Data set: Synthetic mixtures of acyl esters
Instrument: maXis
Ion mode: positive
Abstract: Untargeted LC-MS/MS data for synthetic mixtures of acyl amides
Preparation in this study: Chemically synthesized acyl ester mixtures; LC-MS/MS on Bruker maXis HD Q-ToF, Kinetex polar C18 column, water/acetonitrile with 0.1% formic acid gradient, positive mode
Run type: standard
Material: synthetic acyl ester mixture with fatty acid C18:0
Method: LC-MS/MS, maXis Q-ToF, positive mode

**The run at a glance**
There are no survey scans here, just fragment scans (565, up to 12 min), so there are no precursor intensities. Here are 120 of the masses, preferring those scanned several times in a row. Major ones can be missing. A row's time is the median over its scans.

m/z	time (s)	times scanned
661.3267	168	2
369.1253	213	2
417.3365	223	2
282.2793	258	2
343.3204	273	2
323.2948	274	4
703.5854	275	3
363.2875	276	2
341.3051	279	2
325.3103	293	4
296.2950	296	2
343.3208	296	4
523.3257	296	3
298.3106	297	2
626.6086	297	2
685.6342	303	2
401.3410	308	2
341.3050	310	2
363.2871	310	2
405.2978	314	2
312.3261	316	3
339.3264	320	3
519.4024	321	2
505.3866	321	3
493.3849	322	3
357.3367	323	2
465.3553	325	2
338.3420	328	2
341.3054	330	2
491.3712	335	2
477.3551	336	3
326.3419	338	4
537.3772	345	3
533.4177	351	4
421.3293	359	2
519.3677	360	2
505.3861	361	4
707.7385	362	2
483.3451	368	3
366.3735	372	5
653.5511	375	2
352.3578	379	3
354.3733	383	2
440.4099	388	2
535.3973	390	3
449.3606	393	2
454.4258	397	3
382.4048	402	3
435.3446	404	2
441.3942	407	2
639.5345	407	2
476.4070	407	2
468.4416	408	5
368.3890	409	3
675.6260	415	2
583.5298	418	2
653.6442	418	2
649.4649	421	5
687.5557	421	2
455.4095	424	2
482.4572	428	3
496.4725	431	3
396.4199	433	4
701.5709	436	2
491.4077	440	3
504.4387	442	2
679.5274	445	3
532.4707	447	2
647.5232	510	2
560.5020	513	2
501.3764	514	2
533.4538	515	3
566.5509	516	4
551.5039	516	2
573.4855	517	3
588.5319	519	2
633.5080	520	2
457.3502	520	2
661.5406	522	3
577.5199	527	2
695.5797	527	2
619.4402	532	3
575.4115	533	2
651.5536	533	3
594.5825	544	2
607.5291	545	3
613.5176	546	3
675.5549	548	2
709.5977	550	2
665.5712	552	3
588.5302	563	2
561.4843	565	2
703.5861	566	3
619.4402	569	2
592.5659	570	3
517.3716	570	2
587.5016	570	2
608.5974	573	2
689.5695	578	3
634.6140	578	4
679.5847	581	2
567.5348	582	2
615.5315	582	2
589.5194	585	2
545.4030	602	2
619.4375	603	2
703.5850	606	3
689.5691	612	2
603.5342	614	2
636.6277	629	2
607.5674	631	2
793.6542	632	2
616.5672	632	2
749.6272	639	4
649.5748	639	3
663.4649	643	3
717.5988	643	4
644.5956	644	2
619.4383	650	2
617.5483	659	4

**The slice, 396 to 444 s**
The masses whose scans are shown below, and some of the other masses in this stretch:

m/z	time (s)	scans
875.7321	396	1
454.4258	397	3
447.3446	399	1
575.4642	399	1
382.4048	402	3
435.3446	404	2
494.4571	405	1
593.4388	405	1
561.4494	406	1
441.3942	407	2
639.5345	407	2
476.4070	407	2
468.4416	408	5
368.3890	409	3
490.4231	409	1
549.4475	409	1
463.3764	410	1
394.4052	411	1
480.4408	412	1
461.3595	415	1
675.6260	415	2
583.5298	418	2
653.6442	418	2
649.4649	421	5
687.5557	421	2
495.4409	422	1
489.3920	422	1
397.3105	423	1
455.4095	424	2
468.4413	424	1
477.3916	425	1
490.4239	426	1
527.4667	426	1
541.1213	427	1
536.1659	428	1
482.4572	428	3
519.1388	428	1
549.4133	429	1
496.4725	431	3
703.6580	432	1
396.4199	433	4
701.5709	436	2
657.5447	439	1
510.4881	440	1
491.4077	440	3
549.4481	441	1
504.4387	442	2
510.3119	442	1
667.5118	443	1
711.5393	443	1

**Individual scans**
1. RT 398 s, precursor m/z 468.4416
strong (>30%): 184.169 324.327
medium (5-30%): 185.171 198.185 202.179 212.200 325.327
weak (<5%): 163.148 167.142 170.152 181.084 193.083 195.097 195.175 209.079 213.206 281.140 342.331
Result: C29H58NO3+; most likely C29H57NO3 as [M+H]+. No structure assigned. Likely class: Fatty Acyls.
Possible structures for C29H57NO3 [M+H]+ (probability):
  CCCCCCCCCCCCCCCCCC(=O)NCCCCCCCCCCC(=O)O (in silico), p=13%
  [6-(2-methylbutylamino)-6-oxohexyl] octadecanoate, CCCCCCCCCCCCCCCCCC(=O)OCCCCCC(=O)NCC(C)CC, p=4%
  2-(octadecanoylamino)undecanoic acid, CCCCCCCCCCCCCCCCCC(=O)NC(CCCCCCCCC)C(=O)O, p=3%
  something else, p=80%
Peak assignments:
  324.327 C21H42NO+
  212.200 C13H26NO+
  202.179 C11H24NO2+
  198.185 C12H24NO+
  195.175 C13H23O+
  184.169 C11H22NO+

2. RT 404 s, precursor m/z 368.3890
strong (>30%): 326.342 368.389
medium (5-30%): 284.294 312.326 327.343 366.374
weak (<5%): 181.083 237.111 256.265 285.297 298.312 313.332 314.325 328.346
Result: C24H50NO+; most likely C24H49NO as [M+H]+. No structure assigned. Likely class: Fatty Acyls.
Peak assignments:
  368.389 C24H50NO+ precursor
  326.342 C21H44NO+ (C3H6 lost)
  312.326 C20H42NO+ (C4H8 lost)
  298.312 C19H40NO+ (C5H10 lost)
  284.294 C18H38NO+ (C6H12 lost)

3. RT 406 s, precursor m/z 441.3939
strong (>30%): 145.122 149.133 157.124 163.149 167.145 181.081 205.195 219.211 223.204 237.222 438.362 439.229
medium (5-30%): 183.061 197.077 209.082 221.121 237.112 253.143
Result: [M+H]+ of C27H52O4; probably 3-heptadecanoyloxydecanoic acid, CCCCCCCCCCCCCCCCC(=O)OC(CCCCCCC)CC(=O)O or a near isomer.

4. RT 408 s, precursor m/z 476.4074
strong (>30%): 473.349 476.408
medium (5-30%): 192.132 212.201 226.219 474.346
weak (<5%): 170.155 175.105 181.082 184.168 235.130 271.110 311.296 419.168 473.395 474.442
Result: Composition C28H55NNaO3+; not identified further. This ion alone may not settle the call.

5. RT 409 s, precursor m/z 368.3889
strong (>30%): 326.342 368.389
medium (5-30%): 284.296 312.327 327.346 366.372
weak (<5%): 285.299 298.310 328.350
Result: C24H50NO+; most likely C24H49NO as [M+H]+. No structure assigned. Likely class: Fatty Acyls.
Peak assignments:
  368.389 C24H50NO+ precursor
  326.342 C21H44NO+ (C3H6 lost)
  312.327 C20H42NO+ (C4H8 lost)
  284.296 C18H38NO+ (C6H12 lost)

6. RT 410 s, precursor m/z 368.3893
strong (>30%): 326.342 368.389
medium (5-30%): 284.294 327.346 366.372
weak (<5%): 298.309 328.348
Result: C24H50NO+; most likely C24H49NO as [M+H]+. No structure assigned. Likely class: Fatty Acyls.
Peak assignments:
  368.389 C24H50NO+ precursor
  326.342 C21H44NO+ (C3H6 lost)
  284.294 C18H38NO+ (C6H12 lost)

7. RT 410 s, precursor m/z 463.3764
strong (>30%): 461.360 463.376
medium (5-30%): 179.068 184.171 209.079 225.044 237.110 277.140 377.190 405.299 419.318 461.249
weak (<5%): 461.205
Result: Appears at about the same time as scan 3, and together they fit one molecule, C27H52O4, as [M+H]+ there and [M+Na]+ here. So this ion is probably C27H52NaO4+.

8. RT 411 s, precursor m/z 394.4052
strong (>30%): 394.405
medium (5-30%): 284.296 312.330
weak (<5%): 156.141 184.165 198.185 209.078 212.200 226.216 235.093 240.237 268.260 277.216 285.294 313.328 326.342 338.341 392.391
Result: Ion formula probably C26H52NO+.
Possible structures for C26H51NO [M+H]+ (probability):
  N-octyloctadec-9-enamide, CCCCCCCCC=CCCCCCCCC(=O)NCCCCCCCC, p=11%
  N-butyldocos-13-enamide, CCCCCCCCC=CCCCCCCCCCCCC(=O)NCCCC, p=4%
  something else, p=85%
Peak assignments:
  394.405 C26H52NO+ precursor
  338.341 C22H44NO+ (C4H8 lost)
  326.342 C21H44NO+ (C5H8 lost)
  284.296 C18H38NO+
  226.216 C14H28NO+
  212.200 C13H26NO+
  198.185 C12H24NO+

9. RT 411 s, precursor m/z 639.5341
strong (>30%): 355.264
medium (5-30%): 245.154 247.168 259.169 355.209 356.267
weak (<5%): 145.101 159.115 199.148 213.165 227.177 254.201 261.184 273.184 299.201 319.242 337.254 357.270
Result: Ion formula probably C42H71O4+.
Peak assignments:
  355.264 C24H35O2+
  273.184 C18H25O2+
  259.169 C17H23O2+
  247.168 C16H23O2+
  245.154 C16H21O2+

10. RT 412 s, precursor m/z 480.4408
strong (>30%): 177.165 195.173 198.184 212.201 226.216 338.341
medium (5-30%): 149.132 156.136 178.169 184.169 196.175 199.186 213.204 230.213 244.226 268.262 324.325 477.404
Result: Ion formula probably C30H58NO3+.
Peak assignments:
  338.341 C22H44NO+
  324.325 C21H42NO+
  244.226 C14H30NO2+
  226.216 C14H28NO+
  212.201 C13H26NO+
  184.169 C11H22NO+
  177.165 C13H21+
  149.132 C11H17+

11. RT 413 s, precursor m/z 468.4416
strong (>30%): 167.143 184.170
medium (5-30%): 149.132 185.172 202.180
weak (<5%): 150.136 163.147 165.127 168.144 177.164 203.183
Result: Composition C29H58NO3+; not identified further. Likely class: Fatty Acyls.
Peak assignments:
  202.180 C11H24NO2+
  184.170 C11H22NO+
  167.143 C11H19O+
  149.132 C11H17+

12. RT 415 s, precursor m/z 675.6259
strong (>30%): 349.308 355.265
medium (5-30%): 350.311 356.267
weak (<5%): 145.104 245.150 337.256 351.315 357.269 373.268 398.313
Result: Ion formula probably C42H84NaO4+.
Peak assignments:
  349.308 C21H42NaO2+

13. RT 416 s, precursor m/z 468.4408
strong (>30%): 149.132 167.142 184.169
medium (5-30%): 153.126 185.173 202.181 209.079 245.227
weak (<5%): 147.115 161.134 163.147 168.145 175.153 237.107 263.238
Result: C29H58NO3+; most likely C29H57NO3 as [M+H]+. No structure assigned. Likely class: Fatty Acyls.
Possible structures for C29H57NO3 [M+H]+ (probability):
  CCCCCCCCCCCCCCCCCC(=O)NCCCCCCCCCCC(=O)O (in silico), p=13%
  [6-(2-methylbutylamino)-6-oxohexyl] octadecanoate, CCCCCCCCCCCCCCCCCC(=O)OCCCCCC(=O)NCC(C)CC, p=4%
  2-(octadecanoylamino)undecanoic acid, CCCCCCCCCCCCCCCCCC(=O)NC(CCCCCCCCC)C(=O)O, p=3%
  something else, p=80%
Peak assignments:
  202.181 C11H24NO2+
  184.169 C11H22NO+
  167.142 C11H19O+
  149.132 C11H17+

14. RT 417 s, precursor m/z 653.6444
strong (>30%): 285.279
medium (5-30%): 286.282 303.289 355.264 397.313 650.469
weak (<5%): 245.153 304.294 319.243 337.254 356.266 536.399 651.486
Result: Composition C42H85O4+; not identified further.
Peak assignments:
  303.289 C18H39O3+
  285.279 C18H37O2+

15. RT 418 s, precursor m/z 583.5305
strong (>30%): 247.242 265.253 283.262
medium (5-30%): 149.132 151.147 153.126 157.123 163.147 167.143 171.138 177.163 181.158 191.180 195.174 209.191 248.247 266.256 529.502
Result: [M+H]+ of C36H70O5; a weak lead is 12-(12-hydroxyoctadecanoyloxy)octadecanoic acid, CCCCCCC(O)CCCCCCCCCCC(=O)OC(CCCCCC)CCCCCCCCCCC(=O)O or something close to it. Likely class: Fatty Acyls.
Possible structures for C36H70O5 [M+H]+ (probability):
  12-(12-hydroxyoctadecanoyloxy)octadecanoic acid, CCCCCCC(O)CCCCCCCCCCC(=O)OC(CCCCCC)CCCCCCCCCCC(=O)O, p=23%
  12-(7-hydroxyoctadecanoyloxy)octadecanoic acid, CCCCCCCCCCCC(O)CCCCCC(=O)OC(CCCCCC)CCCCCCCCCCC(=O)O, p=8%
  2-(12-hydroxyoctadecanoyloxy)octadecanoic acid, CCCCCCCCCCCCCCCCC(OC(=O)CCCCCCCCCCC(O)CCCCCC)C(=O)O, p=8%
  2-(18-hydroxyoctadecanoyloxy)octadecanoic acid, CCCCCCCCCCCCCCCCC(OC(=O)CCCCCCCCCCCCCCCCCO)C(=O)O, p=4%
  something else, p=57%
Peak assignments:
  283.262 C18H35O2+
  265.253 C18H33O+
  247.242 C18H31+
  209.191 C14H25O+
  195.174 C13H23O+
  191.180 C14H23+
  181.158 C12H21O+
  177.163 C13H21+
  171.138 C10H19O2+
  167.143 C11H19O+
  163.147 C12H19+
  157.123 C9H17O2+
  149.132 C11H17+

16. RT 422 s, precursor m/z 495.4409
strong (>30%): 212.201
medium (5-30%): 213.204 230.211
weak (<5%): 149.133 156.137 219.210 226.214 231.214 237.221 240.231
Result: Composition C31H59O4+; not identified further. Some main peaks are unassigned, so the spectrum may be mixed.

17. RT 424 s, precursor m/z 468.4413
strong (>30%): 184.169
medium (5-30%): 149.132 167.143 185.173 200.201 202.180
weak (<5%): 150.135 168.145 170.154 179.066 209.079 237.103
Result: Composition C29H58NO3+; not identified further. Likely class: Fatty Acyls.
Peak assignments:
  202.180 C11H24NO2+
  200.201 C12H26NO+
  184.169 C11H22NO+
  167.143 C11H19O+
  149.132 C11H17+

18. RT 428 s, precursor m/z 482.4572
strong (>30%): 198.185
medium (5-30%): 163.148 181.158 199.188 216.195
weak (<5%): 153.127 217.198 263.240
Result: Composition C30H60NO3+; not identified further. Likely class: Fatty Acyls.
Peak assignments:
  216.195 C12H26NO2+
  198.185 C12H24NO+
  181.158 C12H21O+
  163.148 C12H19+
  153.127 C10H17O+

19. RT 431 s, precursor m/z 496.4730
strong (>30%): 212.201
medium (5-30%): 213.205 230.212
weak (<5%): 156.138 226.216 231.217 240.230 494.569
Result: Composition C31H62NO3+; not identified further. Likely class: Fatty Acyls.
Peak assignments:
  230.212 C13H28NO2+
  226.216 C14H28NO+
  212.201 C13H26NO+

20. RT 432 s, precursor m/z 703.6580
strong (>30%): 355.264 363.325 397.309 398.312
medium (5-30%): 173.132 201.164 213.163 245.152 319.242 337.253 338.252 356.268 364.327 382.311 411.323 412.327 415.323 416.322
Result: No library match. Formula: undetermined. Low-mass fragments fit 173.132 C13H17+.

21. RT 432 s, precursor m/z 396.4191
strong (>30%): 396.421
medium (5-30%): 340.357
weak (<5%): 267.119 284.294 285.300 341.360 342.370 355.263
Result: C26H54NO+; most likely C26H53NO as [M+H]+. No structure assigned. Likely class: Fatty Acyls.
Possible structures for C26H53NO [M+H]+ (probability):
  N,N-dibutyloctadecanamide, CCCCCCCCCCCCCCCCCC(=O)N(CCCC)CCCC, p=9%
  N,N-bis(2-methylpropyl)octadecanamide, CCCCCCCCCCCCCCCCCC(=O)N(CC(C)C)CC(C)C, p=3%
  something else, p=88%
Peak assignments:
  396.421 C26H54NO+ precursor
  340.357 C22H46NO+ (C4H8 lost)
  284.294 C18H38NO+

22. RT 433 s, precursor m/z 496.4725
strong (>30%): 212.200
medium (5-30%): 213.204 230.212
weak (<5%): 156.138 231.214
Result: Composition C31H62NO3+; not identified further. Likely class: Fatty Acyls.
Peak assignments:
  230.212 C13H28NO2+
  212.200 C13H26NO+

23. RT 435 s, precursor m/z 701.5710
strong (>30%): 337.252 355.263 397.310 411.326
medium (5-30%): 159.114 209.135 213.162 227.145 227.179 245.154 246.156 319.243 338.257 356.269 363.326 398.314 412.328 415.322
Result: CCCCCCCCC=CCCCCCCCCCC(=O)OC1CCC2(C)C(C1)CC(O)C1C2CC(O)C2(C)C(C(C)CCC(=O)O)CCC12 or a close isomer (C44H76O6, [M+H]+). Likely class: Steroids and steroid derivatives.
Peak assignments:
  415.322 C27H43O3+
  411.326 C28H43O2+
  397.310 C27H41O2+
  363.326 C24H43O2+
  355.263 C24H35O2+
  337.252 C24H33O+
  319.243 C24H31+
  245.154 C16H21O2+
  227.179 C17H23+

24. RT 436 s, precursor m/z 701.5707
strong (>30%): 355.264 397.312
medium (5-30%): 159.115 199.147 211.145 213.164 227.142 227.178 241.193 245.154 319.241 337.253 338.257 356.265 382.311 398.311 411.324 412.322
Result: CCCCCCCCC=CCCCCCCCCCC(=O)OC1CCC2(C)C(C1)CC(O)C1C2CC(O)C2(C)C(C(C)CCC(=O)O)CCC12 or a close isomer (C44H76O6, [M+H]+). Likely class: Steroids and steroid derivatives.
Peak assignments:
  411.324 C28H43O2+
  397.312 C27H41O2+
  355.264 C24H35O2+
  337.253 C24H33O+
  319.241 C24H31+
  245.154 C16H21O2+
  227.178 C17H23+
  227.142 C16H19O+
  213.164 C16H21+
  199.147 C15H19+

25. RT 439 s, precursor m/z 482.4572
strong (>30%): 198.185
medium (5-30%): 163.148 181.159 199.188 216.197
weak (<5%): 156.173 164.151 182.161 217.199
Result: Composition C30H60NO3+; not identified further. Likely class: Fatty Acyls.
Peak assignments:
  216.197 C12H26NO2+
  198.185 C12H24NO+
  181.159 C12H21O+
  163.148 C12H19+

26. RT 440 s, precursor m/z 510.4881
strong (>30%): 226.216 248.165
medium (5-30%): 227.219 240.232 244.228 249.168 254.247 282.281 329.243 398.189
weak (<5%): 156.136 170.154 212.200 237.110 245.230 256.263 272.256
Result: Composition C32H64NO3+; not identified further. Likely class: Fatty Acyls.
Peak assignments:
  254.247 C16H32NO+
  244.228 C14H30NO2+
  240.232 C15H30NO+
  226.216 C14H28NO+

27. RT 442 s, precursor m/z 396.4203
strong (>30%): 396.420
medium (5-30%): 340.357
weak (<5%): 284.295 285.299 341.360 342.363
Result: C26H54NO+; most likely C26H53NO as [M+H]+. No structure assigned. Likely class: Fatty Acyls.
Possible structures for C26H53NO [M+H]+ (probability):
  N,N-dibutyloctadecanamide, CCCCCCCCCCCCCCCCCC(=O)N(CCCC)CCCC, p=9%
  N,N-bis(2-methylpropyl)octadecanamide, CCCCCCCCCCCCCCCCCC(=O)N(CC(C)C)CC(C)C, p=3%
  something else, p=88%
Peak assignments:
  396.420 C26H54NO+ precursor
  340.357 C22H46NO+ (C4H8 lost)
  284.295 C18H38NO+

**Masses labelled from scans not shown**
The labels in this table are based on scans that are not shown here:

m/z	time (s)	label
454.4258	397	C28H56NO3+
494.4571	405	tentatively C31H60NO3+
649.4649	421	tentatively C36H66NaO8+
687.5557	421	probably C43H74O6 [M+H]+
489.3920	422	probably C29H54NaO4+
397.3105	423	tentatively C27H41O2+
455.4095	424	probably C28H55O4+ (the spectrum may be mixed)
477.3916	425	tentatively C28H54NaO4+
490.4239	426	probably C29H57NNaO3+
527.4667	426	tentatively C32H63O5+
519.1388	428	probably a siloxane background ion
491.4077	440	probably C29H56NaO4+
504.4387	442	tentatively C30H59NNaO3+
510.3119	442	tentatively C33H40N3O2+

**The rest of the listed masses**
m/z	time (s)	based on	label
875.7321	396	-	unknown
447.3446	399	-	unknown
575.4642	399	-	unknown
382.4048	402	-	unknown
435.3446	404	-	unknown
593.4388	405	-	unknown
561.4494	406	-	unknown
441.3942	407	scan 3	likely 3-heptadecanoyloxydecanoic acid or an isomer, C27H52O4 [M+H]+
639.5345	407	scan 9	tentatively C42H71O4+
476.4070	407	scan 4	probably C28H55NNaO3+
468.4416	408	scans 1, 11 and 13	probably C29H57NO3 [M+H]+
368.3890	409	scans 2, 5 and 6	probably C24H49NO [M+H]+
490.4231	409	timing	probably [M+Na]+ of the molecule that gives 468.4416 (C29H57NO3)
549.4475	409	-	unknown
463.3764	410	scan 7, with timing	probably [M+Na]+ of the molecule that gives 441.3942 (likely 3-heptadecanoyloxydecanoic acid or an isomer)
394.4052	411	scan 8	tentatively C26H52NO+
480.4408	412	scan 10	tentatively C30H58NO3+
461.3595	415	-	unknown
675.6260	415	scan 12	tentatively C42H84NaO4+
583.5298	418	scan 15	tentatively 12-(12-hydroxyoctadecanoyloxy)octadecanoic acid or an isomer, C36H70O5 [M+H]+, usually a lab contaminant
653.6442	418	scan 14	C42H85O4+
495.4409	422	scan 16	probably C31H59O4+ (the spectrum may be mixed)
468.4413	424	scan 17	C29H58NO3+
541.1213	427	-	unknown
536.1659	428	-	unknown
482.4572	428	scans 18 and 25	C30H60NO3+
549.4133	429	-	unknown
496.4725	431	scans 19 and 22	C31H62NO3+
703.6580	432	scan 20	unknown
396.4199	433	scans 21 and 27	probably C26H53NO [M+H]+
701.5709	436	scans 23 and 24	CCCCCCCCC=CCCCCCCCCCC(=O)OC1CCC2(C)C(C1)CC(O)C1C2CC(O)C2(C)C(C(C)CCC(=O)O)CCC12 or an isomer, C44H76O6 [M+H]+
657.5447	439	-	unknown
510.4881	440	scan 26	C32H64NO3+
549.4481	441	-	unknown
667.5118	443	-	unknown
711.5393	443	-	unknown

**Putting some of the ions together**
- At 407 s, 2 masses probably come from one molecule, likely 3-heptadecanoyloxydecanoic acid or an isomer (C27H52O4): 441.3942 [M+H]+ and 463.3764 [M+Na]+.
- At 408 s, 2 masses probably come from one molecule, C29H57NO3: 468.4416 [M+H]+ and 490.4231 [M+Na]+.